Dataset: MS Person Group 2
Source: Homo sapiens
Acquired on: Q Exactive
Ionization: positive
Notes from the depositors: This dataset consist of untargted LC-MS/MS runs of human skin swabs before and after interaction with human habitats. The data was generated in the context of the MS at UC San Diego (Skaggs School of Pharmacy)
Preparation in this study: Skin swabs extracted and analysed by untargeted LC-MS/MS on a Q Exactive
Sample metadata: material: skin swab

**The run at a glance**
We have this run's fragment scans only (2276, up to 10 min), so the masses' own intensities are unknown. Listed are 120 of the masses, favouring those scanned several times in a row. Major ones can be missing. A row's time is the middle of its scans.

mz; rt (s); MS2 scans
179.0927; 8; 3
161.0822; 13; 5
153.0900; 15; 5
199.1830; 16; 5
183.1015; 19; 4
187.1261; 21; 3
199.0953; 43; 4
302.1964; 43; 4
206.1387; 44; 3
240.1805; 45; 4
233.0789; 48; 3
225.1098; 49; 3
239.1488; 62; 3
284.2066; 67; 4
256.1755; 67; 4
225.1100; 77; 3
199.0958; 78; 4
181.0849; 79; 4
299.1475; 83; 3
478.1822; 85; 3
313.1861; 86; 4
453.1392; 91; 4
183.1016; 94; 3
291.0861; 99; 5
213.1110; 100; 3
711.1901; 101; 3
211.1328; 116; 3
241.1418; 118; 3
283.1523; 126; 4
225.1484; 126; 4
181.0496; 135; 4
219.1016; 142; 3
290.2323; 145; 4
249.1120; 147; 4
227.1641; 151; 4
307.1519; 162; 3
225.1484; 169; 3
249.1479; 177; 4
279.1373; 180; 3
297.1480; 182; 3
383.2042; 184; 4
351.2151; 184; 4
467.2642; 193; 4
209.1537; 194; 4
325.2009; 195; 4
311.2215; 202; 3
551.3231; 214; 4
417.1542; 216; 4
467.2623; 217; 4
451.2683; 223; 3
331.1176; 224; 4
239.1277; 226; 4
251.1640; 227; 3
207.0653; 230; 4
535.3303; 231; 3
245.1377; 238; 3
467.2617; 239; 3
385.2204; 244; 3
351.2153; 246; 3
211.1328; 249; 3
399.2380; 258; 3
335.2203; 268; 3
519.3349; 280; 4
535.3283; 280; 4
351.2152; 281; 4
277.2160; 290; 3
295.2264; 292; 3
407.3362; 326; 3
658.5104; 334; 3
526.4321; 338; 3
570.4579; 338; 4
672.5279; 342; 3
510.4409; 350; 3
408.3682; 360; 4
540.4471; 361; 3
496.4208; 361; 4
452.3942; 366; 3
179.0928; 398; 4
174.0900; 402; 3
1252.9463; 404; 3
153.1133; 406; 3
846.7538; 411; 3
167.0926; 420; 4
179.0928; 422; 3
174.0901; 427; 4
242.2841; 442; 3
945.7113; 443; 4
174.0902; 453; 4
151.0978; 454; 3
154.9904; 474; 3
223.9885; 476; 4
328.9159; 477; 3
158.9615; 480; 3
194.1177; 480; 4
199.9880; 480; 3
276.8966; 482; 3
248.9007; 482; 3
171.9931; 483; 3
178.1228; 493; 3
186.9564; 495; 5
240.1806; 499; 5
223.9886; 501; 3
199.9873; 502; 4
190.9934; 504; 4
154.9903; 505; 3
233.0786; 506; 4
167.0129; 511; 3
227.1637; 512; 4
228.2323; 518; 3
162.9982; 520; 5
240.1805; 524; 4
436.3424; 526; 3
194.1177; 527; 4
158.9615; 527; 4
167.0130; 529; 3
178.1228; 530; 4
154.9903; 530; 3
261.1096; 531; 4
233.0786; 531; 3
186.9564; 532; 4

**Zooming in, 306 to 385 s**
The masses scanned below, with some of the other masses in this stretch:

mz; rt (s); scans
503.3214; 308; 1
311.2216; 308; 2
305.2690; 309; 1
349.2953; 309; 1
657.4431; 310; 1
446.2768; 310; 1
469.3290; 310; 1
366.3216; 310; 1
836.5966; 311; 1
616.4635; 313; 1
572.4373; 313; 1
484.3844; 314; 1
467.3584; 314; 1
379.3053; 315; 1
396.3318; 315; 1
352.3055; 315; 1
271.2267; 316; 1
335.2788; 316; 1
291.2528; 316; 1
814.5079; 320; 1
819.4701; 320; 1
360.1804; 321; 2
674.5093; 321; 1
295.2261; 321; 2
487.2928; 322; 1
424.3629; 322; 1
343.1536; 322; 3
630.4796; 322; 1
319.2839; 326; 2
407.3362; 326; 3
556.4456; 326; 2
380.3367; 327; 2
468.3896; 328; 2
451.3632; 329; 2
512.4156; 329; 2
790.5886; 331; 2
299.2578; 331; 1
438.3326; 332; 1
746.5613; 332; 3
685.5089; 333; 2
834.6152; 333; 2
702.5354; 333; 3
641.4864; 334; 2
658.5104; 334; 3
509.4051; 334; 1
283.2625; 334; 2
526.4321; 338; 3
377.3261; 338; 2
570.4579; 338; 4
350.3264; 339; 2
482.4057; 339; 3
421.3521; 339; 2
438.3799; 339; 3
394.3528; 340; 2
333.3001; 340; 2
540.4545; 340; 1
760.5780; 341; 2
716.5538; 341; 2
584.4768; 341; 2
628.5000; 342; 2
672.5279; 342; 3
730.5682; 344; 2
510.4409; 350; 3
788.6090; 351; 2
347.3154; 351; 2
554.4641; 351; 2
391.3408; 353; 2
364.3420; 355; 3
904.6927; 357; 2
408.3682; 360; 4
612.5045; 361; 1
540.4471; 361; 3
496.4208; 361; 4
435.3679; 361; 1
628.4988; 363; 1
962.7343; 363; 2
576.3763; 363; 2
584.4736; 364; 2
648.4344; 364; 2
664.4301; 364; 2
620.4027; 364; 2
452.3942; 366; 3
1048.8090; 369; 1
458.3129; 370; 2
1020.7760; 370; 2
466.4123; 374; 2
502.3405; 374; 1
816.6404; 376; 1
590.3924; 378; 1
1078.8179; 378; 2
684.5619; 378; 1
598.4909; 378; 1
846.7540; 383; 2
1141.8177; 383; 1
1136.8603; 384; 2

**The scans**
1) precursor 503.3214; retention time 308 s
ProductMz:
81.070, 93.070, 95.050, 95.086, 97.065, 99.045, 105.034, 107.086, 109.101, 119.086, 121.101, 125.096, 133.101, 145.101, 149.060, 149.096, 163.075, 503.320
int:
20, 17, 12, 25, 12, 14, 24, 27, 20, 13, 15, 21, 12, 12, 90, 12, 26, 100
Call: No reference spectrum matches. Formula: undetermined. Small ions: 109.101 C8H13+, 107.086 C8H11+, 95.086 C7H11+, 93.070 C7H9+, 81.070 C6H9+.

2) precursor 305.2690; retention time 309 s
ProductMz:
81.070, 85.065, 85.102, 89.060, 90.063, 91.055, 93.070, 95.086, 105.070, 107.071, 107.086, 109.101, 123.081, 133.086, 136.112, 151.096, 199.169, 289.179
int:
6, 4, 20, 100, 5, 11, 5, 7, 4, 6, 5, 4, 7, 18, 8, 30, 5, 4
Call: Fragments: 151.096 C6H15O4+, 107.071 C4H11O3+, 95.086 C7H11+, 91.055 C7H7+, 85.102 C6H13+, 81.070 C6H9+. Tentatively 2-[2-(2-undecoxyethoxy)ethoxy]ethanol, CCCCCCCCCCCOCCOCCOCCO or a related isomer (C17H36O4, [M+H]+). Confidence 0.67. Likely class: Organooxygen compounds.

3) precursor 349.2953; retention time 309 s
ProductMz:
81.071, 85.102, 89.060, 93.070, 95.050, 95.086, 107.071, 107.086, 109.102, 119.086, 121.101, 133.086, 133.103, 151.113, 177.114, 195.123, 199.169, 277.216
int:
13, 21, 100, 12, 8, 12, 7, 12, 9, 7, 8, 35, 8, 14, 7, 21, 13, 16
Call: Assigned ions: 195.123 C8H19O5+, 107.086 C8H11+, 95.086 C7H11+, 93.070 C7H9+, 85.102 C6H13+, 81.071 C6H9+. Tentatively 2-[2-[2-(2-undecoxyethoxy)ethoxy]ethoxy]ethanol, CCCCCCCCCCCOCCOCCOCCOCCO or a related isomer (C19H40O5, [M+H]+). Confidence 0.51. Likely class: Organooxygen compounds.

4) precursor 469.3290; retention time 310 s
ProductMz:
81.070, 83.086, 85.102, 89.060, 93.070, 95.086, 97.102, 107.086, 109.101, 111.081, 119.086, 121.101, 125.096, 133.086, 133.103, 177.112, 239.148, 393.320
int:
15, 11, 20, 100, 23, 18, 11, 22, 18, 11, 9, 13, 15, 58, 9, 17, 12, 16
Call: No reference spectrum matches. Tentative formulas, best first: C23H50O7P+, score 0.20. Small ions: 133.086 C6H13O3+, 107.086 C8H11+, 93.070 C7H9+, 89.060 C4H9O2+, 85.102 C6H13+.

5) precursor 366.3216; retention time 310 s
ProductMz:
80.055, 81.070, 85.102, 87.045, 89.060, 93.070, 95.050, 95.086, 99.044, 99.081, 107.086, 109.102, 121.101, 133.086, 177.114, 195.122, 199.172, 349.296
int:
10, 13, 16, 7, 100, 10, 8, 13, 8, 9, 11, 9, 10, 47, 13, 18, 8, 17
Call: Comes out with scan 3, and together they fit one molecule, C19H40O5, as [M+H]+ there and [M+NH4]+ here. That would make the ion C19H44NO5+.
Ranked candidates for C19H40O5 [M+NH4]+: 14% 2-[2-[2-(2-undecoxyethoxy)ethoxy]ethoxy]ethanol, CCCCCCCCCCCOCCOCCOCCOCCO | 86% not listed

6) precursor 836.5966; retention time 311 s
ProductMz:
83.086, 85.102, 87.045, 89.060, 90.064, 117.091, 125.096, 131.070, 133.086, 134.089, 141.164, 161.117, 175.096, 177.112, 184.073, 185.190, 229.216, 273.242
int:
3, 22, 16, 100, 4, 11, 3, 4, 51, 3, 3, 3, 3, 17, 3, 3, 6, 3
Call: Assigned ions: 133.086 C6H13O3+, 89.060 C4H9O2+. Ion C40H86NO16+, likely [M+NH4]+ of C40H82O16; structure open. Confidence 0.98. Likely class: Organooxygen compounds.
Ranked candidates for C40H82O16 [M+NH4]+: 43% CCCCCCCCCCOCCOCCOCCOCCOCCOCCOCCOCCOCCOCCOCCOCCOCCOCCOCCO | 57% not listed

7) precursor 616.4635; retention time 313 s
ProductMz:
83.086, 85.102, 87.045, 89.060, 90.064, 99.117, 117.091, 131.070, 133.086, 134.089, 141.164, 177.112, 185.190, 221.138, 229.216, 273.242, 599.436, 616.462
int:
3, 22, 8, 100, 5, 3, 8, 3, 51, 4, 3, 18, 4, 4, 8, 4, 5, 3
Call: Assigned product ions: 229.216 C14H29O2+, 177.112 C8H17O4+, 133.086 C6H13O3+, 117.091 C6H13O2+, 89.060 C4H9O2+, 85.102 C6H13+. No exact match. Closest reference: Polidocanol, CCCCCCCCCCCCOCCOCCOCCOCCOCCOCCOCCOCCOCCO ([M+NH4]+ 600.4681), shifted by +15.9949 (+O). So [M+NH4]+ of C30H62O11. Reads as an extra oxygen (hydroxylated or oxidized form). The scaffold is a hypothesis.

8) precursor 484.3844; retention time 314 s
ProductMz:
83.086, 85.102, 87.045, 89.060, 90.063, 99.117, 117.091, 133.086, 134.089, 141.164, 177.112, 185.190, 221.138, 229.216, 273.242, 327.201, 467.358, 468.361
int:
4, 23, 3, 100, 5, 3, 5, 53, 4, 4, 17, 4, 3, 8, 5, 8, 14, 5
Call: Fragments: 133.086 C6H13O3+, 89.060 C4H9O2+, 85.102 C6H13+. Tentatively CCCCCCCCCCOCCOCCOCCOCCOCCOCCOCCO or a related isomer (C24H50O8, [M+NH4]+). Confidence 0.66. Likely class: Organooxygen compounds.

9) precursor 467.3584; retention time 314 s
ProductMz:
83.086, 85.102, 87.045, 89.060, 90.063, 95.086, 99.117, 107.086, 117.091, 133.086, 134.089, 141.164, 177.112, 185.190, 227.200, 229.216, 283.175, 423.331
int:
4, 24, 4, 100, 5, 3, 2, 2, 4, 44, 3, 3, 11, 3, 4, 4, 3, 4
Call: Comes out with scan 8, and the two masses fit one molecule, C24H50O8, as [M+NH4]+ there and [M+H]+ here. So this ion is probably C24H51O8+.
Ranked candidates for C24H50O8 [M+H]+: 47% CCCCCCCCCCOCCOCCOCCOCCOCCOCCOCCO | 53% not listed

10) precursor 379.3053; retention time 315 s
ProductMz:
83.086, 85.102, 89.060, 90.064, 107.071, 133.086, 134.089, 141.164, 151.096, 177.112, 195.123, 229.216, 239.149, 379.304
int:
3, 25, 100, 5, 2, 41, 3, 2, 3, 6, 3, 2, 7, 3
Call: Assigned product ions: 133.086 C6H13O3+, 89.060 C4H9O2+. Composition C20H43O6+; not identified further. Confidence 1.00.

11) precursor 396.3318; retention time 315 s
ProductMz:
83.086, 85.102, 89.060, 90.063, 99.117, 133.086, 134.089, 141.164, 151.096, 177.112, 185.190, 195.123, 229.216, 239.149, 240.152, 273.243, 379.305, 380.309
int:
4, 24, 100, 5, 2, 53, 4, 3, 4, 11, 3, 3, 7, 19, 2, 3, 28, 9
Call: Tentatively 2-[2-[2-[2-(2-decoxyethoxy)ethoxy]ethoxy]ethoxy]ethanol, CCCCCCCCCCOCCOCCOCCOCCOCCO or a related isomer (C20H42O6, [M+NH4]+). Confidence 0.51. Likely class: Organooxygen compounds.

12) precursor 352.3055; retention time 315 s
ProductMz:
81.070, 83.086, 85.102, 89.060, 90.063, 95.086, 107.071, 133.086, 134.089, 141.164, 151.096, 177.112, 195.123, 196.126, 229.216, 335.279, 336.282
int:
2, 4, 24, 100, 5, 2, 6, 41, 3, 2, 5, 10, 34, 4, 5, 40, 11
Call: Peaks explained: 335.279 C18H39O5+, 195.123 C8H19O5+, 107.071 C4H11O3+, 85.102 C6H13+. Ion C18H42NO5+, likely [M+NH4]+ of C18H38O5; structure open. Confidence 0.98. Likely class: Organooxygen compounds.
Ranked candidates for C18H38O5 [M+NH4]+: 37% 2-[2-[2-(2-decoxyethoxy)ethoxy]ethoxy]ethanol, CCCCCCCCCCOCCOCCOCCOCCO | 5% 2-[2-[2-[2-(8-methylnonoxy)ethoxy]ethoxy]ethoxy]ethanol, CC(C)CCCCCCCOCCOCCOCCOCCO | 58% not listed

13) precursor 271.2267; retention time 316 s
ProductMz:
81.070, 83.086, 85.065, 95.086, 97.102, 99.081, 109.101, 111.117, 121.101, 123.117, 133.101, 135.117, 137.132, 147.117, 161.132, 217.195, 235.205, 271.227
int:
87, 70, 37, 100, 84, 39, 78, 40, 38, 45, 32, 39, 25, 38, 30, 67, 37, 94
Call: Assigned ions: 95.086 C7H11+, 81.070 C6H9+. Ion C16H31O3+, likely [M+H]+ of C16H30O3; structure open. Confidence 0.93.

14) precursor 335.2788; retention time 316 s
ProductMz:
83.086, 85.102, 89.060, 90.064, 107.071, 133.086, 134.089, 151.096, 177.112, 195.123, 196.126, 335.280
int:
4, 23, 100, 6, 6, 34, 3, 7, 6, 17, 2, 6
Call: Comes out with scan 12, and together they fit one molecule, C18H38O5, as [M+NH4]+ there and [M+H]+ here. That would make the ion C18H39O5+.

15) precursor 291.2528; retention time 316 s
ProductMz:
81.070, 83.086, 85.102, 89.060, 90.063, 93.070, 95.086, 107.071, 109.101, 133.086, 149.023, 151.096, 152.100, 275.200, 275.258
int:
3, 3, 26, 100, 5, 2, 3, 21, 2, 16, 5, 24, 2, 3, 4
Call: Fragment formulas: 151.096 C6H15O4+, 107.071 C4H11O3+, 85.102 C6H13+. Ion C16H35O4+, likely [M+H]+ of C16H34O4; structure open. Confidence 0.97. Likely class: Organooxygen compounds.

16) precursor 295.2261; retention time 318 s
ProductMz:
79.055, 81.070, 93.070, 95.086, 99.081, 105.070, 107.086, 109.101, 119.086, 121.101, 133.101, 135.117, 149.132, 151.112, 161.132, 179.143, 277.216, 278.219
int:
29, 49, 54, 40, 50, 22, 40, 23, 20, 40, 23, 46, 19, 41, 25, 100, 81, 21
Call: Losses: H2O (water) to 277.216. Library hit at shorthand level: FA 18:3;O | C18H30O3 | [M+H]+.

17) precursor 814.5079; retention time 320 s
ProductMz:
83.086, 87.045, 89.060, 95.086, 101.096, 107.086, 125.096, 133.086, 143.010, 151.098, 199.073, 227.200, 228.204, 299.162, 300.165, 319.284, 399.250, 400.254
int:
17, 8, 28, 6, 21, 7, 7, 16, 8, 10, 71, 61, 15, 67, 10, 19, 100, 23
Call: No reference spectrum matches. Formula: undetermined. Small ions: 133.086 C6H13O3+, 101.096 C6H13O+, 89.060 C4H9O2+, 87.045 C4H7O2+, 83.086 C6H11+.

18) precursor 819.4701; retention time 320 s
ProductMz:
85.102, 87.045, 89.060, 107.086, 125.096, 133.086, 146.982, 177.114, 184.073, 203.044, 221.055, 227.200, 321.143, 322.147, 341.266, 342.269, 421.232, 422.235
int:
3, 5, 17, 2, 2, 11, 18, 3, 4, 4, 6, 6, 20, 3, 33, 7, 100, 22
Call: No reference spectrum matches. Formula: undetermined. Small ions: 133.086 C6H13O3+, 89.060 C4H9O2+.

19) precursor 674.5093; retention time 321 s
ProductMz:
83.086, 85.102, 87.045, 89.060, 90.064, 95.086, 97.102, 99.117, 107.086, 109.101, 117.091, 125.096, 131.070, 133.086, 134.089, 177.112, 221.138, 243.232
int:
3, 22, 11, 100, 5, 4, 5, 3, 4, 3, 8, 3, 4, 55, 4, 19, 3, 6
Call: Assigned ions: 177.112 C8H17O4+, 133.086 C6H13O3+, 89.060 C4H9O2+, 85.102 C6H13+. Tentatively CCCCCCCCCCCOCCOCCOCCOCCOCCOCCOCCOCCOCCOCCOCCO or a related isomer (C33H68O12, [M+NH4]+). Confidence 0.61. Likely class: Organooxygen compounds.

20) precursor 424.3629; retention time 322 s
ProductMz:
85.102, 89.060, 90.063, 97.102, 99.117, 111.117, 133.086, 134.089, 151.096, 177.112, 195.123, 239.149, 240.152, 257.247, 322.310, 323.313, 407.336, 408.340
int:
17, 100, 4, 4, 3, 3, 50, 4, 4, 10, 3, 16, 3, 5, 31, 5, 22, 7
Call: Fragments: 407.336 C22H47O6+, 322.310 C21H40NO+, 85.102 C6H13+. Composition C22H50NO6+; not identified further. Confidence 1.00. Likely class: Organooxygen compounds.

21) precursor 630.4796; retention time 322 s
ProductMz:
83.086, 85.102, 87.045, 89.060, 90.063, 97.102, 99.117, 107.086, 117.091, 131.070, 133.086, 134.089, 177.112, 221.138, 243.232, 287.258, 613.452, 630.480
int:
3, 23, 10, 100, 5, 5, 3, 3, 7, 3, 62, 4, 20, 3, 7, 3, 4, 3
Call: Peaks explained: 133.086 C6H13O3+, 89.060 C4H9O2+, 85.102 C6H13+. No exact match. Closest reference: Polidocanol, CCCCCCCCCCCCOCCOCCOCCOCCOCCOCCOCCOCCOCCO ([M+NH4]+ 600.4681), shifted by +30.0106 (+CH2O). That gives C31H64O11 ([M+NH4]+). The scaffold is a hypothesis.

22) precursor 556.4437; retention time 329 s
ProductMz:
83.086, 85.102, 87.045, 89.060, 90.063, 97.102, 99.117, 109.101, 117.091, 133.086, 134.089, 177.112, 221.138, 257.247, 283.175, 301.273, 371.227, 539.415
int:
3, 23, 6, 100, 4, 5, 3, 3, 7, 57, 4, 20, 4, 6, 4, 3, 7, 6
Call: Peaks explained: 133.086 C6H13O3+, 89.060 C4H9O2+, 85.102 C6H13+. Composition C28H62NO9+; not identified further. Confidence 1.00. Likely class: Organooxygen compounds.

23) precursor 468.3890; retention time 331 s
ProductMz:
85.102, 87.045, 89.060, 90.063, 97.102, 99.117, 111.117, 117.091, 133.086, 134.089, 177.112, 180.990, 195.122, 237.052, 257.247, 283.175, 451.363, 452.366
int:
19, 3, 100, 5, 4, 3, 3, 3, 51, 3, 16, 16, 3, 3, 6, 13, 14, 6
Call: Assigned product ions: 451.363 C24H51O7+, 283.175 C12H27O7+, 257.247 C16H33O2+, 85.102 C6H13+. Ion C24H54NO7+, likely [M+NH4]+ of C24H50O7; structure open. Confidence 0.94. Likely class: Organooxygen compounds.
Ranked candidates for C24H50O7 [M+NH4]+: 44% Hexaethylene glycol monododecyl ether, CCCCCCCCCCCCOCCOCCOCCOCCOCCOCCO | 56% not listed

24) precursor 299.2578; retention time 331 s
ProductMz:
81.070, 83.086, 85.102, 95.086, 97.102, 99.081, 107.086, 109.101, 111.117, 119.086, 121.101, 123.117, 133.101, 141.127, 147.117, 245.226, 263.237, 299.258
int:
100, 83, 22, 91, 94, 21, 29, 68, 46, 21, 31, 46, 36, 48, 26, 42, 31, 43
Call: Fragments: 141.127 C9H17O+, 109.101 C8H13+, 97.102 C7H13+, 95.086 C7H11+, 83.086 C6H11+, 81.070 C6H9+. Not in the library, but it fragments like FA 18:2 offset by +18.0106 = +H2O. Ion formula C18H35O3+. Likely change: water added: a hydrated form, or a less dehydrated ion of the same compound. The link is tentative.

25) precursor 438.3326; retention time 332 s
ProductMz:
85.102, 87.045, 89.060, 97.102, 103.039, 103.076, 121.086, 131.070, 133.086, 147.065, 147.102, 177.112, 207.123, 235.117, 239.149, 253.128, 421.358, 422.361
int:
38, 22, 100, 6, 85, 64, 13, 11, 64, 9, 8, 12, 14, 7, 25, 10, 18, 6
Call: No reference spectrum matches. Formula: undetermined. Small ions: 133.086 C6H13O3+, 103.076 C5H11O2+, 103.039 C4H7O3+, 89.060 C4H9O2+, 85.102 C6H13+.

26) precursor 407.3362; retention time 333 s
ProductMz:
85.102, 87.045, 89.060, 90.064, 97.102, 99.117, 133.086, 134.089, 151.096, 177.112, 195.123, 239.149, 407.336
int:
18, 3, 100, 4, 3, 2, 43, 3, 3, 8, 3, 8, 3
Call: Assigned product ions: 239.149 C10H23O6+, 195.123 C8H19O5+, 151.096 C6H15O4+, 85.102 C6H13+. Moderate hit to Laureth-5, C(COCCOCCOCCOCCO)OCCCCCCCCCCCC; C22H46O6 as [M+H]+. The formula is firmer than the structure. Chain, branch and double-bond positions are not determined. Compound class: Organooxygen compounds.

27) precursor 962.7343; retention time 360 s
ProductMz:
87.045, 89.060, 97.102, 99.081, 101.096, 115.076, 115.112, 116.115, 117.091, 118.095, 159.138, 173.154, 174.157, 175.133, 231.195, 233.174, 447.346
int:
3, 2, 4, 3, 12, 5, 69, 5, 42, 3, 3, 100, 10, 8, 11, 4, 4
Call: Fragments: 173.154 C10H21O2+, 115.112 C7H15O+. Ion formula probably C49H104NO16+. Confidence 0.50.
Ranked candidates for C49H100O16 [M+NH4]+: 13% CCCCOCC(C)OCC(C)OCC(C)OCC(C)OCC(C)OCC(C)OCC(C)OCC(C)OCC(C)OCC(C)OCC(C)OCC(C)OCC(C)OCC(C)OCC(C)O (in silico) | 87% not listed

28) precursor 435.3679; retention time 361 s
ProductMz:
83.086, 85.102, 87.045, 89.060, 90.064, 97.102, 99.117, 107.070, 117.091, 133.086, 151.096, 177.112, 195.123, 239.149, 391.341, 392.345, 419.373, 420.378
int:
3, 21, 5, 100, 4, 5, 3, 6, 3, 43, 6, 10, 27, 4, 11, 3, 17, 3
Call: Assigned ions: 195.123 C8H19O5+, 85.102 C6H13+. Tentatively CCCCCCCCCCCCCCOCCOCCOCCOCCOCCO or a related isomer (C24H50O6, [M+H]+). Confidence 0.56. Likely class: Organooxygen compounds.

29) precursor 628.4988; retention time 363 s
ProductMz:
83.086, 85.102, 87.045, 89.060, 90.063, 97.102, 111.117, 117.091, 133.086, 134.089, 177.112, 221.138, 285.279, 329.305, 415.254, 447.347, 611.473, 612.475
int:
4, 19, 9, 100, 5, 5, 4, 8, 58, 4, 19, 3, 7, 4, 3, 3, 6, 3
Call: Peaks explained: 177.112 C8H17O4+, 133.086 C6H13O3+, 117.091 C6H13O2+, 89.060 C4H9O2+, 87.045 C4H7O2+, 85.102 C6H13+. Composition C32H70NO10+; not identified further. Confidence 0.96. Likely class: Organooxygen compounds.

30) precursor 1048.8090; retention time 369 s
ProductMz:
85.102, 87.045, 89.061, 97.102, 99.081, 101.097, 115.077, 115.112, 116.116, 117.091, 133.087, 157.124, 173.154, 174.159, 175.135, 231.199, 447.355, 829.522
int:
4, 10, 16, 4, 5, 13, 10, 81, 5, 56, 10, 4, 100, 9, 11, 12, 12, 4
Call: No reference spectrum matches. Formula: undetermined. Small ions: 117.091 C6H13O2+, 115.112 C7H15O+.

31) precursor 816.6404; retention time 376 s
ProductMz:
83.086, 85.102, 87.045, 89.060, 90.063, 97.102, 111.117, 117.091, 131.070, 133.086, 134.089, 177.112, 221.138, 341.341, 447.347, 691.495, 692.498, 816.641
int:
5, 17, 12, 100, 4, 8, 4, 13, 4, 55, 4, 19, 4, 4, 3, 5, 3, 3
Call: Assigned ions: 177.112 C8H17O4+, 133.086 C6H13O3+, 89.060 C4H9O2+, 85.102 C6H13+. Ion C42H90NO13+, likely [M+NH4]+ of C42H86O13; structure open. Confidence 0.97. Likely class: Organooxygen compounds.

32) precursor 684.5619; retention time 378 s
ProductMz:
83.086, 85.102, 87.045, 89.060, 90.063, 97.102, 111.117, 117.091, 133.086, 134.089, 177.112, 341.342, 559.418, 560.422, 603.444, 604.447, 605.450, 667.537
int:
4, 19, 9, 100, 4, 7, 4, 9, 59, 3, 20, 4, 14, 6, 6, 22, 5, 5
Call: Assigned product ions: 87.045 C4H7O2+, 85.102 C6H13+. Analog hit: Polidocanol | CCCCCCCCCCCCOCCOCCOCCOCCOCCOCCOCCOCCOCCO | [M+NH4]+ | delta +84.0939 | +C6H12. Ion C36H78NO10+, neutral C36H74O10. Treat the relationship as a lead only.

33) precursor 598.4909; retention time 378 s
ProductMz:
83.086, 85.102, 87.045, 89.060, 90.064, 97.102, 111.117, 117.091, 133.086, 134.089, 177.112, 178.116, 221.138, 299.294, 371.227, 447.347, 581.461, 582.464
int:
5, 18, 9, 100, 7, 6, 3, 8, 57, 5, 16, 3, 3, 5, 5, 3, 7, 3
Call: Fragment formulas: 87.045 C4H7O2+, 85.102 C6H13+. Composition C31H68NO9+; not identified further. Confidence 1.00. Likely class: Organooxygen compounds.

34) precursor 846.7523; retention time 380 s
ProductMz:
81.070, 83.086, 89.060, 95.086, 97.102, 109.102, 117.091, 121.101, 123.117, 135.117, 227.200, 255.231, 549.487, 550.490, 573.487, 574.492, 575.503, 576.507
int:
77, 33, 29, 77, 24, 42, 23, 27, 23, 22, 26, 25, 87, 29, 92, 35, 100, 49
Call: Assigned product ions: 575.503 C37H67O4+, 573.487 C37H65O4+, 549.487 C35H65O4+, 81.070 C6H9+. triacylglycerol; TG 50:3; C53H96O6; [M+NH4]+.

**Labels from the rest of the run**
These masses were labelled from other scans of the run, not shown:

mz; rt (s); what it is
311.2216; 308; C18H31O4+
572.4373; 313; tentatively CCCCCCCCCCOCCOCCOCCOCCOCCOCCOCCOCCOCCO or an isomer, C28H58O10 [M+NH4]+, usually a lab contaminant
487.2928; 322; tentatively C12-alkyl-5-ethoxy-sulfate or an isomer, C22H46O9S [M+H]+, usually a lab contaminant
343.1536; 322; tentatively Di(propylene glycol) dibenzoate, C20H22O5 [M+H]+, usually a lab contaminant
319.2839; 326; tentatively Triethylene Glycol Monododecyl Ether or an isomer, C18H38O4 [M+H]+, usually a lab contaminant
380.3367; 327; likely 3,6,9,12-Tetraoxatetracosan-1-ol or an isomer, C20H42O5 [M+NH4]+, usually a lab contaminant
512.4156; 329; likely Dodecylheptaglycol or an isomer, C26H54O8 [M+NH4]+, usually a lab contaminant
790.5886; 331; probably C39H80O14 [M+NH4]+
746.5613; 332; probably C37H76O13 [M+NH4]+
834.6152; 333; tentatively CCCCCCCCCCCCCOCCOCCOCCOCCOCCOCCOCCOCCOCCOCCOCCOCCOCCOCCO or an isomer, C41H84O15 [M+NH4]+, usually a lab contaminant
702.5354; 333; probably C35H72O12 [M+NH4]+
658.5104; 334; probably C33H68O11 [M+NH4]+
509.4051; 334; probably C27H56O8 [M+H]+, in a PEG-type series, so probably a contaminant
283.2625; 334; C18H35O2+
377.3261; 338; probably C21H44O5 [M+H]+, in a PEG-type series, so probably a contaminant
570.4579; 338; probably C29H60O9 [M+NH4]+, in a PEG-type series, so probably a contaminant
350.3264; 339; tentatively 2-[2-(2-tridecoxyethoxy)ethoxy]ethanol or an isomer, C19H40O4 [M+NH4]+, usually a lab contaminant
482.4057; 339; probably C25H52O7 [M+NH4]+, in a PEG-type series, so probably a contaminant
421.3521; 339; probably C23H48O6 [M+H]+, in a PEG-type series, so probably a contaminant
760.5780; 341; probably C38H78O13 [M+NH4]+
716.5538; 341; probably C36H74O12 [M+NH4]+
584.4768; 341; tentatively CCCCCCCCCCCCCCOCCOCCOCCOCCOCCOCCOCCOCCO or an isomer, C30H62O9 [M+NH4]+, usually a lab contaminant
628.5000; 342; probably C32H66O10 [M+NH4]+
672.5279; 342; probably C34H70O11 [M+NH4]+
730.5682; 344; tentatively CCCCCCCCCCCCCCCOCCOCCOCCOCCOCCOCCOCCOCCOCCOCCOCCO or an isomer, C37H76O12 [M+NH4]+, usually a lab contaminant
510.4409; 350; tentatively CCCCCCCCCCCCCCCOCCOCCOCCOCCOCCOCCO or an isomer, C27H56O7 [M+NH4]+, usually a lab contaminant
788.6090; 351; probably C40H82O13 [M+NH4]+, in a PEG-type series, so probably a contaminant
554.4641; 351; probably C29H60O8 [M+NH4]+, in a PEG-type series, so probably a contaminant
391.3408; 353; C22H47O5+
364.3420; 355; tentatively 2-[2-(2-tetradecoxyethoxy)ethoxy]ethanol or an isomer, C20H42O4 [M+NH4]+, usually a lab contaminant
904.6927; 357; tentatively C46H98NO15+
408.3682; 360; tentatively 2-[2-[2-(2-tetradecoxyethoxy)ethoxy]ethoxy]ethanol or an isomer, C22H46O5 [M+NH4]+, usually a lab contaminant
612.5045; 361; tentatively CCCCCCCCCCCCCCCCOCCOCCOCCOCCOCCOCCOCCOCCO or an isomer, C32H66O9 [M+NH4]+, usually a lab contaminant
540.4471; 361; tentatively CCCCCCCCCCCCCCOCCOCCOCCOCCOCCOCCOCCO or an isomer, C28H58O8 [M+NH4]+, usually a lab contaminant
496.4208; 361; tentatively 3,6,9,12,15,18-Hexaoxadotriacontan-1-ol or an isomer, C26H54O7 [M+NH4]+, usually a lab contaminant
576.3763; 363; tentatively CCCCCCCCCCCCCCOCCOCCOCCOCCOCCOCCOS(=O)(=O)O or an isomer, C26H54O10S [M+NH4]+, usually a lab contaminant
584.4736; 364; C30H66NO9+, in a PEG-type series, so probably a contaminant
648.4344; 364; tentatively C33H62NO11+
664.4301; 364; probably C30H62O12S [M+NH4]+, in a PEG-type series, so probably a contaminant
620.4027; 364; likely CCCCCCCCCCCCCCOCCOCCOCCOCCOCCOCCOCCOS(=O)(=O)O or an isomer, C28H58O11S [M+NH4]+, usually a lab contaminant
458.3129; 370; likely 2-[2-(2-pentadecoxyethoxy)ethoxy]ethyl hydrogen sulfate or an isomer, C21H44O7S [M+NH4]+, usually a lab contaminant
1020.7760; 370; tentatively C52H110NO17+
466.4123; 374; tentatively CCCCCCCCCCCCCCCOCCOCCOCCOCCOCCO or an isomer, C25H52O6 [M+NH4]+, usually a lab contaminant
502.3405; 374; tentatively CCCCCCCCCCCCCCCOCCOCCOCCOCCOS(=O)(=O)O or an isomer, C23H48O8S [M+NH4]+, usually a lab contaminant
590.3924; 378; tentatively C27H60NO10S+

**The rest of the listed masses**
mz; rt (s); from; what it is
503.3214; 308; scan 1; unknown
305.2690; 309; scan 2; tentatively 2-[2-(2-undecoxyethoxy)ethoxy]ethanol or an isomer, C17H36O4 [M+H]+, usually a lab contaminant
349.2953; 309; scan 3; tentatively 2-[2-[2-(2-undecoxyethoxy)ethoxy]ethoxy]ethanol or an isomer, C19H40O5 [M+H]+, usually a lab contaminant
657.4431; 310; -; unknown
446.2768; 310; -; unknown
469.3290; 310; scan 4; unknown
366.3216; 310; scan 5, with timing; probably [M+NH4]+ of the molecule that gives 349.2953 (C19H40O5), usually a lab contaminant
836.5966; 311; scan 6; probably C40H82O16 [M+NH4]+, in a PEG-type series, so probably a contaminant
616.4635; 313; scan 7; probably C30H62O11 [M+NH4]+, in a PEG-type series, so probably a contaminant
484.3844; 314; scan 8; tentatively CCCCCCCCCCOCCOCCOCCOCCOCCOCCOCCO or an isomer, C24H50O8 [M+NH4]+, usually a lab contaminant
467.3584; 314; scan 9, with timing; probably [M+H]+ of the molecule that gives 484.3844 (tentatively CCCCCCCCCCOCCOCCOCCOCCOCCOCCOCCO or an isomer), usually a lab contaminant
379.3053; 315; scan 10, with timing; probably [M+H]+ of the molecule that gives 396.3318 (C20H42O6), usually a lab contaminant
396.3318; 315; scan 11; tentatively 2-[2-[2-[2-(2-decoxyethoxy)ethoxy]ethoxy]ethoxy]ethanol or an isomer, C20H42O6 [M+NH4]+, usually a lab contaminant
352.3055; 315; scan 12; probably C18H38O5 [M+NH4]+, in a PEG-type series, so probably a contaminant
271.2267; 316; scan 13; probably C16H30O3 [M+H]+
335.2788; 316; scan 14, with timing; probably [M+H]+ of the molecule that gives 352.3055 (C18H38O5), in a PEG-type series, so probably a contaminant
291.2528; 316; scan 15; probably C16H34O4 [M+H]+
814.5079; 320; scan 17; unknown
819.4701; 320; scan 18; unknown
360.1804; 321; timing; probably [M+NH4]+ of the molecule that gives 343.1536 (tentatively Di(propylene glycol) dibenzoate), usually a lab contaminant
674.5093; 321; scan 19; tentatively CCCCCCCCCCCOCCOCCOCCOCCOCCOCCOCCOCCOCCOCCOCCO or an isomer, C33H68O12 [M+NH4]+, usually a lab contaminant
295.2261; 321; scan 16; putatively FA 18:3;O, C18H30O3 [M+H]+
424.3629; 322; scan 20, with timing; probably [M+NH4]+ of the molecule that gives 407.3362 (tentatively Laureth-5 or an isomer), usually a lab contaminant
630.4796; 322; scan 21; probably C31H64O11 [M+NH4]+
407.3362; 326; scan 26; tentatively Laureth-5 or an isomer, C22H46O6 [M+H]+, usually a lab contaminant
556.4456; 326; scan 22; C28H62NO9+
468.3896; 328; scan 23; probably C24H50O7 [M+NH4]+, in a PEG-type series, so probably a contaminant
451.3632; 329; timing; probably [M+H]+ of the molecule that gives 468.3896 (C24H50O7), in a PEG-type series, so probably a contaminant
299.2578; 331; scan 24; C18H35O3+
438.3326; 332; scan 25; unknown
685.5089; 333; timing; probably [M+H]+ of the molecule that gives 702.5354 (C35H72O12)
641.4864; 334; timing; probably [M+H]+ of the molecule that gives 658.5104 (C33H68O11)
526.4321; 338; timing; probably [M+NH4]+ of the molecule that gives 509.4051 (C27H56O8), in a PEG-type series, so probably a contaminant
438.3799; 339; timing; probably [M+NH4]+ of the molecule that gives 421.3521 (C23H48O6), in a PEG-type series, so probably a contaminant
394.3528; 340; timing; probably [M+NH4]+ of the molecule that gives 377.3261 (C21H44O5), in a PEG-type series, so probably a contaminant
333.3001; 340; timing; probably [M+H]+ of the molecule that gives 350.3264 (tentatively 2-[2-(2-tridecoxyethoxy)ethoxy]ethanol or an isomer), usually a lab contaminant
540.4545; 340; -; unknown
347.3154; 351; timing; probably [M+H]+ of the molecule that gives 364.3420 (tentatively 2-[2-(2-tetradecoxyethoxy)ethoxy]ethanol or an isomer), usually a lab contaminant
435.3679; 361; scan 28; tentatively CCCCCCCCCCCCCCOCCOCCOCCOCCOCCO or an isomer, C24H50O6 [M+H]+, usually a lab contaminant
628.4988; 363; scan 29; C32H70NO10+, in a PEG-type series, so probably a contaminant
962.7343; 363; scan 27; tentatively C49H104NO16+
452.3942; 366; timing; probably [M+NH4]+ of the molecule that gives 435.3679 (tentatively CCCCCCCCCCCCCCOCCOCCOCCOCCOCCO or an isomer), usually a lab contaminant
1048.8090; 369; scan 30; unknown
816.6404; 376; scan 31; probably C42H86O13 [M+NH4]+
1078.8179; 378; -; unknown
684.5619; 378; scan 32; probably C36H74O10 [M+NH4]+
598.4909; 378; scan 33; C31H68NO9+
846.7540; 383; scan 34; TG 50:3, C53H96O6 [M+NH4]+
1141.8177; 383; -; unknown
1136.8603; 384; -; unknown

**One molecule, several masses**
- At 309 s, 2 masses probably come from one molecule, tentatively 2-[2-[2-(2-undecoxyethoxy)ethoxy]ethoxy]ethanol or an isomer (C19H40O5), usually a lab contaminant: 349.2953 [M+H]+ and 366.3216 [M+NH4]+.
- At 314 s, 2 masses probably come from one molecule, tentatively CCCCCCCCCCOCCOCCOCCOCCOCCOCCOCCO or an isomer (C24H50O8), usually a lab contaminant: 484.3844 [M+NH4]+ and 467.3584 [M+H]+.
- At 315 s, 2 masses probably come from one molecule, tentatively 2-[2-[2-[2-(2-decoxyethoxy)ethoxy]ethoxy]ethoxy]ethanol or an isomer (C20H42O6), usually a lab contaminant: 396.3318 [M+NH4]+ and 379.3053 [M+H]+.
- At 315 s, 2 masses probably come from one molecule, C18H38O5, in a PEG-type series, so probably a contaminant: 352.3055 [M+NH4]+ and 335.2788 [M+H]+.
- At 322 s, 2 masses probably come from one molecule, tentatively Di(propylene glycol) dibenzoate (C20H22O5), usually a lab contaminant: 343.1536 [M+H]+ and 360.1804 [M+NH4]+.
- At 326 s, 2 masses probably come from one molecule, tentatively Laureth-5 or an isomer (C22H46O6), usually a lab contaminant: 407.3362 [M+H]+ and 424.3629 [M+NH4]+.
- At 328 s, 2 masses probably come from one molecule, C24H50O7, in a PEG-type series, so probably a contaminant: 468.3896 [M+NH4]+ and 451.3632 [M+H]+.
- At 333 s, 2 masses probably come from one molecule, C35H72O12: 702.5354 [M+NH4]+ and 685.5089 [M+H]+.
- At 334 s, 2 masses probably come from one molecule, C33H68O11: 658.5104 [M+NH4]+ and 641.4864 [M+H]+.
- At 334 s, 2 masses probably come from one molecule, C27H56O8, in a PEG-type series, so probably a contaminant: 509.4051 [M+H]+ and 526.4321 [M+NH4]+.
- At 338 s, 2 masses probably come from one molecule, C21H44O5, in a PEG-type series, so probably a contaminant: 377.3261 [M+H]+ and 394.3528 [M+NH4]+.
- At 339 s, 2 masses probably come from one molecule, tentatively 2-[2-(2-tridecoxyethoxy)ethoxy]ethanol or an isomer (C19H40O4), usually a lab contaminant: 350.3264 [M+NH4]+ and 333.3001 [M+H]+.
- At 339 s, 2 masses probably come from one molecule, C23H48O6, in a PEG-type series, so probably a contaminant: 421.3521 [M+H]+ and 438.3799 [M+NH4]+.
- At 355 s, 2 masses probably come from one molecule, tentatively 2-[2-(2-tetradecoxyethoxy)ethoxy]ethanol or an isomer (C20H42O4), usually a lab contaminant: 364.3420 [M+NH4]+ and 347.3154 [M+H]+.
- At 361 s, 2 masses probably come from one molecule, tentatively CCCCCCCCCCCCCCOCCOCCOCCOCCOCCO or an isomer (C24H50O6), usually a lab contaminant: 435.3679 [M+H]+ and 452.3942 [M+NH4]+.